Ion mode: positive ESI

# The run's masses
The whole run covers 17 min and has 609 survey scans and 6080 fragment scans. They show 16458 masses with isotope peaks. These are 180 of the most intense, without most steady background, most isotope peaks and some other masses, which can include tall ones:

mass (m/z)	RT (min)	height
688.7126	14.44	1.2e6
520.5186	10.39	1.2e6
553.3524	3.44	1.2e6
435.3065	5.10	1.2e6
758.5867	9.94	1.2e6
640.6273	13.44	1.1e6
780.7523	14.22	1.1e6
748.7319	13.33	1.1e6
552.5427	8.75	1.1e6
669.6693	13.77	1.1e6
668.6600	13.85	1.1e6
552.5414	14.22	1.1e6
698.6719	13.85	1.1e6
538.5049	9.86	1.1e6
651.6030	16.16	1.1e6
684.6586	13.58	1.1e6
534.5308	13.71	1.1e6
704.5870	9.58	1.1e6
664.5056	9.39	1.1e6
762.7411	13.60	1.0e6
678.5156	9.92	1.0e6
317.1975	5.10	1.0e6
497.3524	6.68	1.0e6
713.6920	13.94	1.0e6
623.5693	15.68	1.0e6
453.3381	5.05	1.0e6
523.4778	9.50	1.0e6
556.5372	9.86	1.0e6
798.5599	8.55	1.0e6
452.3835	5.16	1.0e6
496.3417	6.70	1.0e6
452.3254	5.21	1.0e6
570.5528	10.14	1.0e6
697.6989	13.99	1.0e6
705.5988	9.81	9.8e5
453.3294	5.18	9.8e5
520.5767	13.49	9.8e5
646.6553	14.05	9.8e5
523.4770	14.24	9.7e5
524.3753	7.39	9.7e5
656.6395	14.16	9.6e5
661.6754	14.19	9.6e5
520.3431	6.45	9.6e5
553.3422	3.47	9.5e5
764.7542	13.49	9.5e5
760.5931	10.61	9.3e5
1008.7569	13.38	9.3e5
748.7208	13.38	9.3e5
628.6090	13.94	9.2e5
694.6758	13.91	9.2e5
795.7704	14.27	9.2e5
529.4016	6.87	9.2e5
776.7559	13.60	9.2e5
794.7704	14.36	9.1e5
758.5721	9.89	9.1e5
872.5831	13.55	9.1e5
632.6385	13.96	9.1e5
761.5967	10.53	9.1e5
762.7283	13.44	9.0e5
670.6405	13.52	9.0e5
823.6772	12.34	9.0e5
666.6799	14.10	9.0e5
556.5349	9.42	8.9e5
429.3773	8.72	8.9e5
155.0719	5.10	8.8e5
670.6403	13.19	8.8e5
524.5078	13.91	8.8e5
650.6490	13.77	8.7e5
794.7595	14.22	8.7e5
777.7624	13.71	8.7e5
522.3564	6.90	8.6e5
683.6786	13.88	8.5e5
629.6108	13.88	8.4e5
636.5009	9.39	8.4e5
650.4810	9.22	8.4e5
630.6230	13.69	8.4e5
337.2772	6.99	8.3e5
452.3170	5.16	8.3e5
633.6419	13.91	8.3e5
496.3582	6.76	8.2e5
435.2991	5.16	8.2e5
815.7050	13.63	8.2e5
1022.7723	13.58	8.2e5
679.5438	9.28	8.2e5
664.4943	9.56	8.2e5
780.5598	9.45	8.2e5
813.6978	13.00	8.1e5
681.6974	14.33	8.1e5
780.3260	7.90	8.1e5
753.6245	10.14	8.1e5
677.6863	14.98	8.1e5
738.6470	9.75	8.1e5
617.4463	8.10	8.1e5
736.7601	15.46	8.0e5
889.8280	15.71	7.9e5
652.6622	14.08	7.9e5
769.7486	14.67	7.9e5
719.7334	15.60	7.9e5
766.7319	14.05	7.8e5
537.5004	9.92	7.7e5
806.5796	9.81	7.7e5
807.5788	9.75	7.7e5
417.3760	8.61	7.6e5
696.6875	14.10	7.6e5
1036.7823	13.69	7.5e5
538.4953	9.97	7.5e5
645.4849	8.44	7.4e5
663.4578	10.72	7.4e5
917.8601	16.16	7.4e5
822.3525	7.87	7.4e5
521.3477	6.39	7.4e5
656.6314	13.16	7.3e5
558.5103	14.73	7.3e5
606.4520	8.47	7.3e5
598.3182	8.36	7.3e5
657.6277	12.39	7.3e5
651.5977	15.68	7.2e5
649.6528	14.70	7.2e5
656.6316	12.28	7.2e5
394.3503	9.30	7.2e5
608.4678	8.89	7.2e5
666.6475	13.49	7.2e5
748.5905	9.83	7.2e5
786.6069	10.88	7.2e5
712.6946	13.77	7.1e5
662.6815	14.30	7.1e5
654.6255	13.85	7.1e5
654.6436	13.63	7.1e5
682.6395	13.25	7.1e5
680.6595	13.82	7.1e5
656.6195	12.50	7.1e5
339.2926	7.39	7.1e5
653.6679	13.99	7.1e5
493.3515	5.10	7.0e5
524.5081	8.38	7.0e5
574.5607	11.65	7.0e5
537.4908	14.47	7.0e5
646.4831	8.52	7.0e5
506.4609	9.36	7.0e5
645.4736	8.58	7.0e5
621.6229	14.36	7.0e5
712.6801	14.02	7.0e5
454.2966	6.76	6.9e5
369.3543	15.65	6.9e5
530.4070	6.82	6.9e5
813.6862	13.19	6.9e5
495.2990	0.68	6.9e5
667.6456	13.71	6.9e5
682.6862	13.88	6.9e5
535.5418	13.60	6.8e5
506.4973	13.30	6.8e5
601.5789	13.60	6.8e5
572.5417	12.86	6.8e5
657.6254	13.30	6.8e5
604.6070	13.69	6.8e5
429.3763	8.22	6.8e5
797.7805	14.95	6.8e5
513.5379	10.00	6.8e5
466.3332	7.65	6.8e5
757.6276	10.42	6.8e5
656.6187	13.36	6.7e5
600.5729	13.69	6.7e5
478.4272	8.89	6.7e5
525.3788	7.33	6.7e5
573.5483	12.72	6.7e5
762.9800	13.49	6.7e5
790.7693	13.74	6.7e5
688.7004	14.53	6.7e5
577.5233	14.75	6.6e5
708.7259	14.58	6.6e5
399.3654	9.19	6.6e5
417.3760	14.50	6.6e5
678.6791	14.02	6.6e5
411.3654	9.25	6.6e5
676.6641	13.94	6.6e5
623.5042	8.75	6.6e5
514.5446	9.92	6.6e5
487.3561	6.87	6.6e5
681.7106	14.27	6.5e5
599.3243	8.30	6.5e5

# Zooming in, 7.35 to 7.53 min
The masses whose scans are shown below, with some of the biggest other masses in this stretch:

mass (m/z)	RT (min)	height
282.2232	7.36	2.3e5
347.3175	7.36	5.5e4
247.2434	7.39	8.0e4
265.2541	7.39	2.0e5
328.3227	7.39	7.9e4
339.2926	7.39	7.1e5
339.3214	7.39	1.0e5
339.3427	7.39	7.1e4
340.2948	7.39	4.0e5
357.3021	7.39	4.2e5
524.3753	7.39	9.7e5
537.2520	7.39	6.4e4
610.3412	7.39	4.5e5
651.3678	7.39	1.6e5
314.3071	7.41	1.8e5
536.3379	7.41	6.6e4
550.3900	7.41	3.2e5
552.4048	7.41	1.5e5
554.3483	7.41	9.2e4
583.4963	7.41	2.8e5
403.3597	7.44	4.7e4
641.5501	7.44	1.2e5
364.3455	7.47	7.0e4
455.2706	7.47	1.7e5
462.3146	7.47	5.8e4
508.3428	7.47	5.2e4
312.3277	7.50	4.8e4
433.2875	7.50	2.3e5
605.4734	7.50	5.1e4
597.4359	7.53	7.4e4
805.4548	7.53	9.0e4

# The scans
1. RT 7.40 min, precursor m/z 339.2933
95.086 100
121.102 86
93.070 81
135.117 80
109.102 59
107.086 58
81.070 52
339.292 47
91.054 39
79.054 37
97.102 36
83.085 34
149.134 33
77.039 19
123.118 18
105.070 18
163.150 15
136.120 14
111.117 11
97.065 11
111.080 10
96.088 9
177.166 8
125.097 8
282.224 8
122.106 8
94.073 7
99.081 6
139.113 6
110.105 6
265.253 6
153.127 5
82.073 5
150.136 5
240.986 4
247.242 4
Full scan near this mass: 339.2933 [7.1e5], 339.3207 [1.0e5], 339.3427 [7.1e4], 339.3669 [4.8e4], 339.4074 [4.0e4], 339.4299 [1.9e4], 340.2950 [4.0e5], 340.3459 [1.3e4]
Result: Low-mass fragments fit 139.113 C9H15O+, 135.117 C10H15+, 125.097 C8H13O+, 123.118 C9H15+, 121.102 C9H13+, 111.117 C8H15+, 109.102 C8H13+, 107.086 C8H11+, 105.070 C8H9+, 99.081 C6H11O+, 97.102 C7H13+, 95.086 C7H11+, 93.070 C7H9+, 91.054 C7H7+, 83.085 C6H11+, 81.070 C6H9+, 79.054 C6H7+, 77.039 C6H5+.

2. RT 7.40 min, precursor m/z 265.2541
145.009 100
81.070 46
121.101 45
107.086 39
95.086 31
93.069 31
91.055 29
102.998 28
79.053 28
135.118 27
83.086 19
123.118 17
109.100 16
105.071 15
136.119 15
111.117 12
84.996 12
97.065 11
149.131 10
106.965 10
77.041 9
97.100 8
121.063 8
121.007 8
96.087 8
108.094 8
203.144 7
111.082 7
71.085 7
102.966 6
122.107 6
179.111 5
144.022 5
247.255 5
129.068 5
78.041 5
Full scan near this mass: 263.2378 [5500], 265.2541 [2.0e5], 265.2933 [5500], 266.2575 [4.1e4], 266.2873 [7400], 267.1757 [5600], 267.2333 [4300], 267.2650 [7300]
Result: Tentative composition C18H33O+.
Peak assignments: 71.085 C5H11+; 81.070 C6H9+; 83.086 C6H11+; 91.055 C7H7+; 93.069 C7H9+; 95.086 C7H11+; 97.065 C6H9O+; 105.071 C8H9+; 107.086 C8H11+; 111.082 C7H11O+; 111.117 C8H15+; 121.101 C9H13+; 123.118 C9H15+; 135.118 C10H15+

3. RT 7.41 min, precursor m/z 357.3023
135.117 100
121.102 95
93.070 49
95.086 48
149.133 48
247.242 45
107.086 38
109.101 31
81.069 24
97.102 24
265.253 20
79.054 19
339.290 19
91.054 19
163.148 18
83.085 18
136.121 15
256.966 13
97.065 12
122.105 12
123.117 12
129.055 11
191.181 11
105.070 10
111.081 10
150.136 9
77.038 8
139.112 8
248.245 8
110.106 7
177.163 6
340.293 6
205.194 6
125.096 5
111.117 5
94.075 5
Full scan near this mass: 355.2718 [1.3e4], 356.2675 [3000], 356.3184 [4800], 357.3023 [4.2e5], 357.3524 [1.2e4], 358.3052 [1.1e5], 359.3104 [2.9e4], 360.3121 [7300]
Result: [M+H]+ of C21H40O4. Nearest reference: MG 18:1; the fit is partial. Class: monoacylglycerol.
Peak assignments: 81.069 C6H9+; 83.085 C6H11+; 93.070 C7H9+; 95.086 C7H11+; 97.065 C6H9O+; 97.102 C7H13+; 107.086 C8H11+; 109.101 C8H13+; 111.081 C7H11O+; 111.117 C8H15+; 121.102 C9H13+; 123.117 C9H15+; 125.096 C8H13O+; 135.117 C10H15+; 139.112 C9H15O+; 149.133 C11H17+; 163.148 C12H19+; 177.163 C13H21+; 191.181 C14H23+; 247.242 C18H31+; 265.253 C18H33O+; 339.290 C21H39O3+

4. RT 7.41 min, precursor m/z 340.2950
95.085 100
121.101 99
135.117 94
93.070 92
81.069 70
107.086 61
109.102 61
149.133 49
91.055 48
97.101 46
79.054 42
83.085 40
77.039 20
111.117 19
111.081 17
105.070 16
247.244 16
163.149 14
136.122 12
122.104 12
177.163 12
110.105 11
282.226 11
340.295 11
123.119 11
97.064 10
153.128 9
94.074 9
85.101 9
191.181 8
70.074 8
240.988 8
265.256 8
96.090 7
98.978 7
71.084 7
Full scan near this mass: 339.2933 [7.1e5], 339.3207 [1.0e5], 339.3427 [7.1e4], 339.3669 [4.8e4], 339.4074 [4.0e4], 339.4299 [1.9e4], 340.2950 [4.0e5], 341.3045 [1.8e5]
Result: A weak lead: MG 18:1, C21H40O4, [M+H-H2O]+. What was isolated is the M+1 isotope of that ion.

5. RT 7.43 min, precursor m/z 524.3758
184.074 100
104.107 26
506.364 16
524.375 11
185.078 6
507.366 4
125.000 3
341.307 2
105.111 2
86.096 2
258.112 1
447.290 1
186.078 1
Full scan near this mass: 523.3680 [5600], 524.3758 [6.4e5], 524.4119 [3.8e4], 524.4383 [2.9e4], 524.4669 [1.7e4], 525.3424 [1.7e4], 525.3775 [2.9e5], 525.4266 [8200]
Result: Fragments are those of a lysophosphatidylcholine. Mass fits LPC 18:0, C26H54NO7P, as [M+H]+.
Peak assignments: 104.107 C5H14NO+; 184.074 C5H15NO4P+; 506.364 C26H53NO6P+; 524.375 C26H55NO7P+ precursor

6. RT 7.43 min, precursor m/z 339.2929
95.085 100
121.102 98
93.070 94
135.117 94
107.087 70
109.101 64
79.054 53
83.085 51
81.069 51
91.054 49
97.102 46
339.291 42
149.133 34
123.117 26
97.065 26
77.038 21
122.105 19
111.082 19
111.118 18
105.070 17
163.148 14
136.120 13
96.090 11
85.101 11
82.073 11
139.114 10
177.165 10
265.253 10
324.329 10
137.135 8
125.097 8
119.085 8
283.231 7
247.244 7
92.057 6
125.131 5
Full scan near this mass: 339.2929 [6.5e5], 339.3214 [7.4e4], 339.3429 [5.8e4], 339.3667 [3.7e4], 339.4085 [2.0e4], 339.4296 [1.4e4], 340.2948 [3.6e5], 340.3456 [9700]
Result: Elutes with scan 3, and together they fit one molecule, C21H40O4, as [M+H]+ there and [M+H-H2O]+ here. Without that clue: Low-mass fragments fit 135.117 C10H15+, 125.097 C8H13O+, 123.117 C9H15+, 121.102 C9H13+, 119.085 C9H11+, 111.118 C8H15+, 111.082 C7H11O+, 109.101 C8H13+, 107.087 C8H11+, 105.070 C8H9+, 97.102 C7H13+, 95.085 C7H11+, 93.070 C7H9+, 91.054 C7H7+, 85.101 C6H13+, 83.085 C6H11+.

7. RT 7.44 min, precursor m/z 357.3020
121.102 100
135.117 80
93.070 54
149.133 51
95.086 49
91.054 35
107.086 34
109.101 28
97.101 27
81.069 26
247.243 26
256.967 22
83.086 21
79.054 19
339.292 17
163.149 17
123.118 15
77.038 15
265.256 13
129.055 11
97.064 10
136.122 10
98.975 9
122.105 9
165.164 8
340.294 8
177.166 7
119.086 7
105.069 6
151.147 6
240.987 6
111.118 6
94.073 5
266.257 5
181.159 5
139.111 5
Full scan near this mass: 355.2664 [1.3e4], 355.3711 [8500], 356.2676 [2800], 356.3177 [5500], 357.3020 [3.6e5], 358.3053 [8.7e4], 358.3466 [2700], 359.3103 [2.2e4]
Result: C21H40O4, [M+H]+: MG 18:1 or an isomer (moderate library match). The chain is known only by its carbons and double bonds. (monoacylglycerol).
Peak assignments: 79.054 C6H7+; 81.069 C6H9+; 83.086 C6H11+; 93.070 C7H9+; 95.086 C7H11+; 97.064 C6H9O+; 97.101 C7H13+; 107.086 C8H11+; 109.101 C8H13+; 111.118 C8H15+; 121.102 C9H13+; 123.118 C9H15+; 135.117 C10H15+; 139.111 C9H15O+; 149.133 C11H17+; 163.149 C12H19+; 165.164 C12H21+; 247.243 C18H31+; 339.292 C21H39O3+

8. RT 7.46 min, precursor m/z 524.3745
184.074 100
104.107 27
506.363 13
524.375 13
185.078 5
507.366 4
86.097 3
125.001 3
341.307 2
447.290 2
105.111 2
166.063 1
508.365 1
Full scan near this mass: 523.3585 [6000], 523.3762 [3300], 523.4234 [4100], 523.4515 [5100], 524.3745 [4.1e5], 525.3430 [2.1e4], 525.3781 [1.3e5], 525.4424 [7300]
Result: [M+H]+ of LPC 18:0, C26H54NO7P (rule-based lipid annotation).
Peak assignments: 104.107 C5H14NO+; 184.074 C5H15NO4P+; 506.363 C26H53NO6P+; 524.375 C26H55NO7P+ precursor

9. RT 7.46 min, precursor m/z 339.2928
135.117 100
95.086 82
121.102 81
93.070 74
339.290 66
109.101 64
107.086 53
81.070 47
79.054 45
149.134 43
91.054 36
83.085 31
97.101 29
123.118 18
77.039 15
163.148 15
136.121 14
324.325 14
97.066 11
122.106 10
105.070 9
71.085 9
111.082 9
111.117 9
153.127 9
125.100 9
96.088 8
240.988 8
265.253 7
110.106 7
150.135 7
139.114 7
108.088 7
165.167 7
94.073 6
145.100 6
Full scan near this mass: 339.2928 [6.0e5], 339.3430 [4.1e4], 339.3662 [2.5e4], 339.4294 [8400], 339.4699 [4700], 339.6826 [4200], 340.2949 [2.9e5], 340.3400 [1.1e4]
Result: Comes out with scan 3, and together they fit one molecule, C21H40O4, as [M+H]+ there and [M+H-H2O]+ here. So this ion is probably C21H39O3+.
Peak assignments: 71.085 C5H11+; 77.039 C6H5+; 79.054 C6H7+; 81.070 C6H9+; 83.085 C6H11+; 91.054 C7H7+; 93.070 C7H9+; 95.086 C7H11+; 97.101 C7H13+; 105.070 C8H9+; 107.086 C8H11+; 109.101 C8H13+; 111.082 C7H11O+; 111.117 C8H15+; 121.102 C9H13+; 123.118 C9H15+; 135.117 C10H15+; 149.134 C11H17+; 153.127 C10H17O+; 163.148 C12H19+; 265.253 C18H33O+; 339.290 C21H39O3+ precursor

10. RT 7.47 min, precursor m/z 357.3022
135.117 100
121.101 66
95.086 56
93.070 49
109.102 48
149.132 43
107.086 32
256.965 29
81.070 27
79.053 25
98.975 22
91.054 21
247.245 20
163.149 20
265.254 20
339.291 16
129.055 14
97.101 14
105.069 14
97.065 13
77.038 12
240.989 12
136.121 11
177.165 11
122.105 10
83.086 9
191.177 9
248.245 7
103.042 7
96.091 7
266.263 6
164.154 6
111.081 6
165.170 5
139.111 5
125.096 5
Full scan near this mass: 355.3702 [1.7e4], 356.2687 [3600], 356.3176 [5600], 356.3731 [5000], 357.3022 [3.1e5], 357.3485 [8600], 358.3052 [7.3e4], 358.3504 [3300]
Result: C21H40O4, [M+H]+: MG 18:1 or an isomer (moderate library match). (monoacylglycerol).
Peak assignments: 81.070 C6H9+; 83.086 C6H11+; 93.070 C7H9+; 95.086 C7H11+; 97.065 C6H9O+; 97.101 C7H13+; 107.086 C8H11+; 109.102 C8H13+; 111.081 C7H11O+; 121.101 C9H13+; 125.096 C8H13O+; 135.117 C10H15+; 163.149 C12H19+; 177.165 C13H21+; 265.254 C18H33O+; 339.291 C21H39O3+

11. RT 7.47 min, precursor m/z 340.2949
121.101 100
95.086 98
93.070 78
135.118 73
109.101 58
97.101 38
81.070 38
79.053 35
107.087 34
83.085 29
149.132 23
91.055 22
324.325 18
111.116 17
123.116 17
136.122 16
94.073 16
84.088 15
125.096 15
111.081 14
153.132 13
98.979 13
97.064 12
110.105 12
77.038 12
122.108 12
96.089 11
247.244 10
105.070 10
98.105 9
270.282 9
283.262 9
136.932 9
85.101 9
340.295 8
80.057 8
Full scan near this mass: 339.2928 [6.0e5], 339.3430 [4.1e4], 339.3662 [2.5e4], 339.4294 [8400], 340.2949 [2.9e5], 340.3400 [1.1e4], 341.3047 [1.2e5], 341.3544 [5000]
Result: The ion is C21H39O3+. What was isolated is the M+1 isotope of that ion.

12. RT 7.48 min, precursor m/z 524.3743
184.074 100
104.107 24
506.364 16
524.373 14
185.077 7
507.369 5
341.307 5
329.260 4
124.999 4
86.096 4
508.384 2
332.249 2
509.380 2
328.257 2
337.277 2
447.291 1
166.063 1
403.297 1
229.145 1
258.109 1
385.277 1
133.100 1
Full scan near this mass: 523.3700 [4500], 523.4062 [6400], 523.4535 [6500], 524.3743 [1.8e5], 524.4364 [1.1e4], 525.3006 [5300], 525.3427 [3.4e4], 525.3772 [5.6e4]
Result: [M+H]+ of LPC 18:0, C26H54NO7P (rule-based lipid annotation).
Peak assignments: 104.107 C5H14NO+; 184.074 C5H15NO4P+; 341.307 C21H41O3+; 506.364 C26H53NO6P+; 524.373 C26H55NO7P+ precursor

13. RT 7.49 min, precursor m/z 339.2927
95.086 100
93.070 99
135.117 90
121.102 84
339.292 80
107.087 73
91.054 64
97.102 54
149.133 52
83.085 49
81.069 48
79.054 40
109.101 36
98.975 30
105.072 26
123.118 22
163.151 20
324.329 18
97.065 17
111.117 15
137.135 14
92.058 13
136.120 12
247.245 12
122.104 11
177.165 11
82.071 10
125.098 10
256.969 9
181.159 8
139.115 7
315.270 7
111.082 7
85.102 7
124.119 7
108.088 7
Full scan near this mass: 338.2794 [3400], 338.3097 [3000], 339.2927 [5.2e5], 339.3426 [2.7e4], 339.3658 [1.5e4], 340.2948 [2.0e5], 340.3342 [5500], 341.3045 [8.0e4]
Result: Comes out with scan 3, and the two masses fit one molecule, C21H40O4, as [M+H]+ there and [M+H-H2O]+ here. So this ion is probably C21H39O3+.
Peak assignments: 79.054 C6H7+; 81.069 C6H9+; 83.085 C6H11+; 85.102 C6H13+; 91.054 C7H7+; 93.070 C7H9+; 95.086 C7H11+; 97.065 C6H9O+; 97.102 C7H13+; 107.087 C8H11+; 109.101 C8H13+; 111.082 C7H11O+; 111.117 C8H15+; 121.102 C9H13+; 123.118 C9H15+; 135.117 C10H15+; 149.133 C11H17+; 177.165 C13H21+; 181.159 C12H21O+; 339.292 C21H39O3+ precursor

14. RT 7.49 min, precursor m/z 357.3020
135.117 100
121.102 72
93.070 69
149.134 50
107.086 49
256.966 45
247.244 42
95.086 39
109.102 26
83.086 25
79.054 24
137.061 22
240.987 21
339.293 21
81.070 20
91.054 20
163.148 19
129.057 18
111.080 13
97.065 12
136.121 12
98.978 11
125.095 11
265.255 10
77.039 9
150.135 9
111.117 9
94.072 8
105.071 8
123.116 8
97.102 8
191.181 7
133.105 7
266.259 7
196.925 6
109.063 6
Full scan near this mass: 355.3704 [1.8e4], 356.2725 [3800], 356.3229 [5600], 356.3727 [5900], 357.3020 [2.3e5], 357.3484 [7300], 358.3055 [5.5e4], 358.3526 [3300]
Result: [M+H]+ of C21H40O4. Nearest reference: MG 18:1; the fit is partial. Double-bond position and branching are not determined.
Peak assignments: 79.054 C6H7+; 81.070 C6H9+; 83.086 C6H11+; 93.070 C7H9+; 95.086 C7H11+; 97.065 C6H9O+; 97.102 C7H13+; 107.086 C8H11+; 109.102 C8H13+; 111.080 C7H11O+; 111.117 C8H15+; 121.102 C9H13+; 123.116 C9H15+; 125.095 C8H13O+; 135.117 C10H15+; 149.134 C11H17+; 163.148 C12H19+; 191.181 C14H23+; 247.244 C18H31+; 265.255 C18H33O+; 339.293 C21H39O3+

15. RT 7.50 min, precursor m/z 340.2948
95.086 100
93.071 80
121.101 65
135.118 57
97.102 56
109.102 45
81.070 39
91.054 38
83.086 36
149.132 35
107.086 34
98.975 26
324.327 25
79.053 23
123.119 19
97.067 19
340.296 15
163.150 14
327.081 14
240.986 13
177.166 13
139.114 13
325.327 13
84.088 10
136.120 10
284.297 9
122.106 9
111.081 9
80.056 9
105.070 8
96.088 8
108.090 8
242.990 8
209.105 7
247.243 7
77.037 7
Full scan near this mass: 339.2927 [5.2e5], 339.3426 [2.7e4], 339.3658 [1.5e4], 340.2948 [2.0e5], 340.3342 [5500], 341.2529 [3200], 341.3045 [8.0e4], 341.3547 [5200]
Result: The ion is C21H39O3+. What was isolated is the M+1 isotope of that ion.

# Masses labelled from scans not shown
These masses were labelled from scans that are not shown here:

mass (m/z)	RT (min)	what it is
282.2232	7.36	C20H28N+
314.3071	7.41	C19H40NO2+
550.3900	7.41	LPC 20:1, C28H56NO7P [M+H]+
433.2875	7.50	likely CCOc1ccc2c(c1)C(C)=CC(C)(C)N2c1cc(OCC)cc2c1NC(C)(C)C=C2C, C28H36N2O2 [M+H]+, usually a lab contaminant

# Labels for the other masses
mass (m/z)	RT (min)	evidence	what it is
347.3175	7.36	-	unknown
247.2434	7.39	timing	probably an in-source fragment of the molecule that gives 357.3021 (tentatively MG 18:1 or an isomer)
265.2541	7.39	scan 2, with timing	C18H33O+, probably an in-source fragment of the molecule that gives 357.3021 (tentatively MG 18:1 or an isomer)
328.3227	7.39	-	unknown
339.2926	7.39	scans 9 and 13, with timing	probably [M+H-H2O]+ of the molecule that gives 357.3021 (tentatively MG 18:1 or an isomer)
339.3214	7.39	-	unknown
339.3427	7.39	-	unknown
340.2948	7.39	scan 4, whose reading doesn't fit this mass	unknown
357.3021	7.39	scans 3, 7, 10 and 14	tentatively MG 18:1 or an isomer, C21H40O4 [M+H]+
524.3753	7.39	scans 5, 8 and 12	LPC 18:0, C26H54NO7P [M+H]+
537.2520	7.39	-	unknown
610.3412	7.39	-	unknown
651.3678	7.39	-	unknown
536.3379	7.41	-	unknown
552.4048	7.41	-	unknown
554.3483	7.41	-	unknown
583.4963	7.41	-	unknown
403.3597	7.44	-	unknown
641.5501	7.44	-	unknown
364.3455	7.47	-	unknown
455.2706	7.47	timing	probably [M+Na]+ of the molecule that gives 433.2875 (C28H36N2O2), usually a lab contaminant
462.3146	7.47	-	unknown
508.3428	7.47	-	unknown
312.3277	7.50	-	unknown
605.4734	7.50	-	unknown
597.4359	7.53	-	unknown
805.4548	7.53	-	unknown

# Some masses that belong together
- At 7.39 min, 4 masses probably come from one molecule, tentatively MG 18:1 or an isomer (C21H40O4): 357.3021 [M+H]+, 339.2926 [M+H-H2O]+, 247.2434 fragment and 265.2541 fragment.
- At 7.50 min, 2 masses probably come from one molecule, likely CCOc1ccc2c(c1)C(C)=CC(C)(C)N2c1cc(OCC)cc2c1NC(C)(C)C=C2C (C28H36N2O2), usually a lab contaminant: 433.2875 [M+H]+ and 455.2706 [M+Na]+.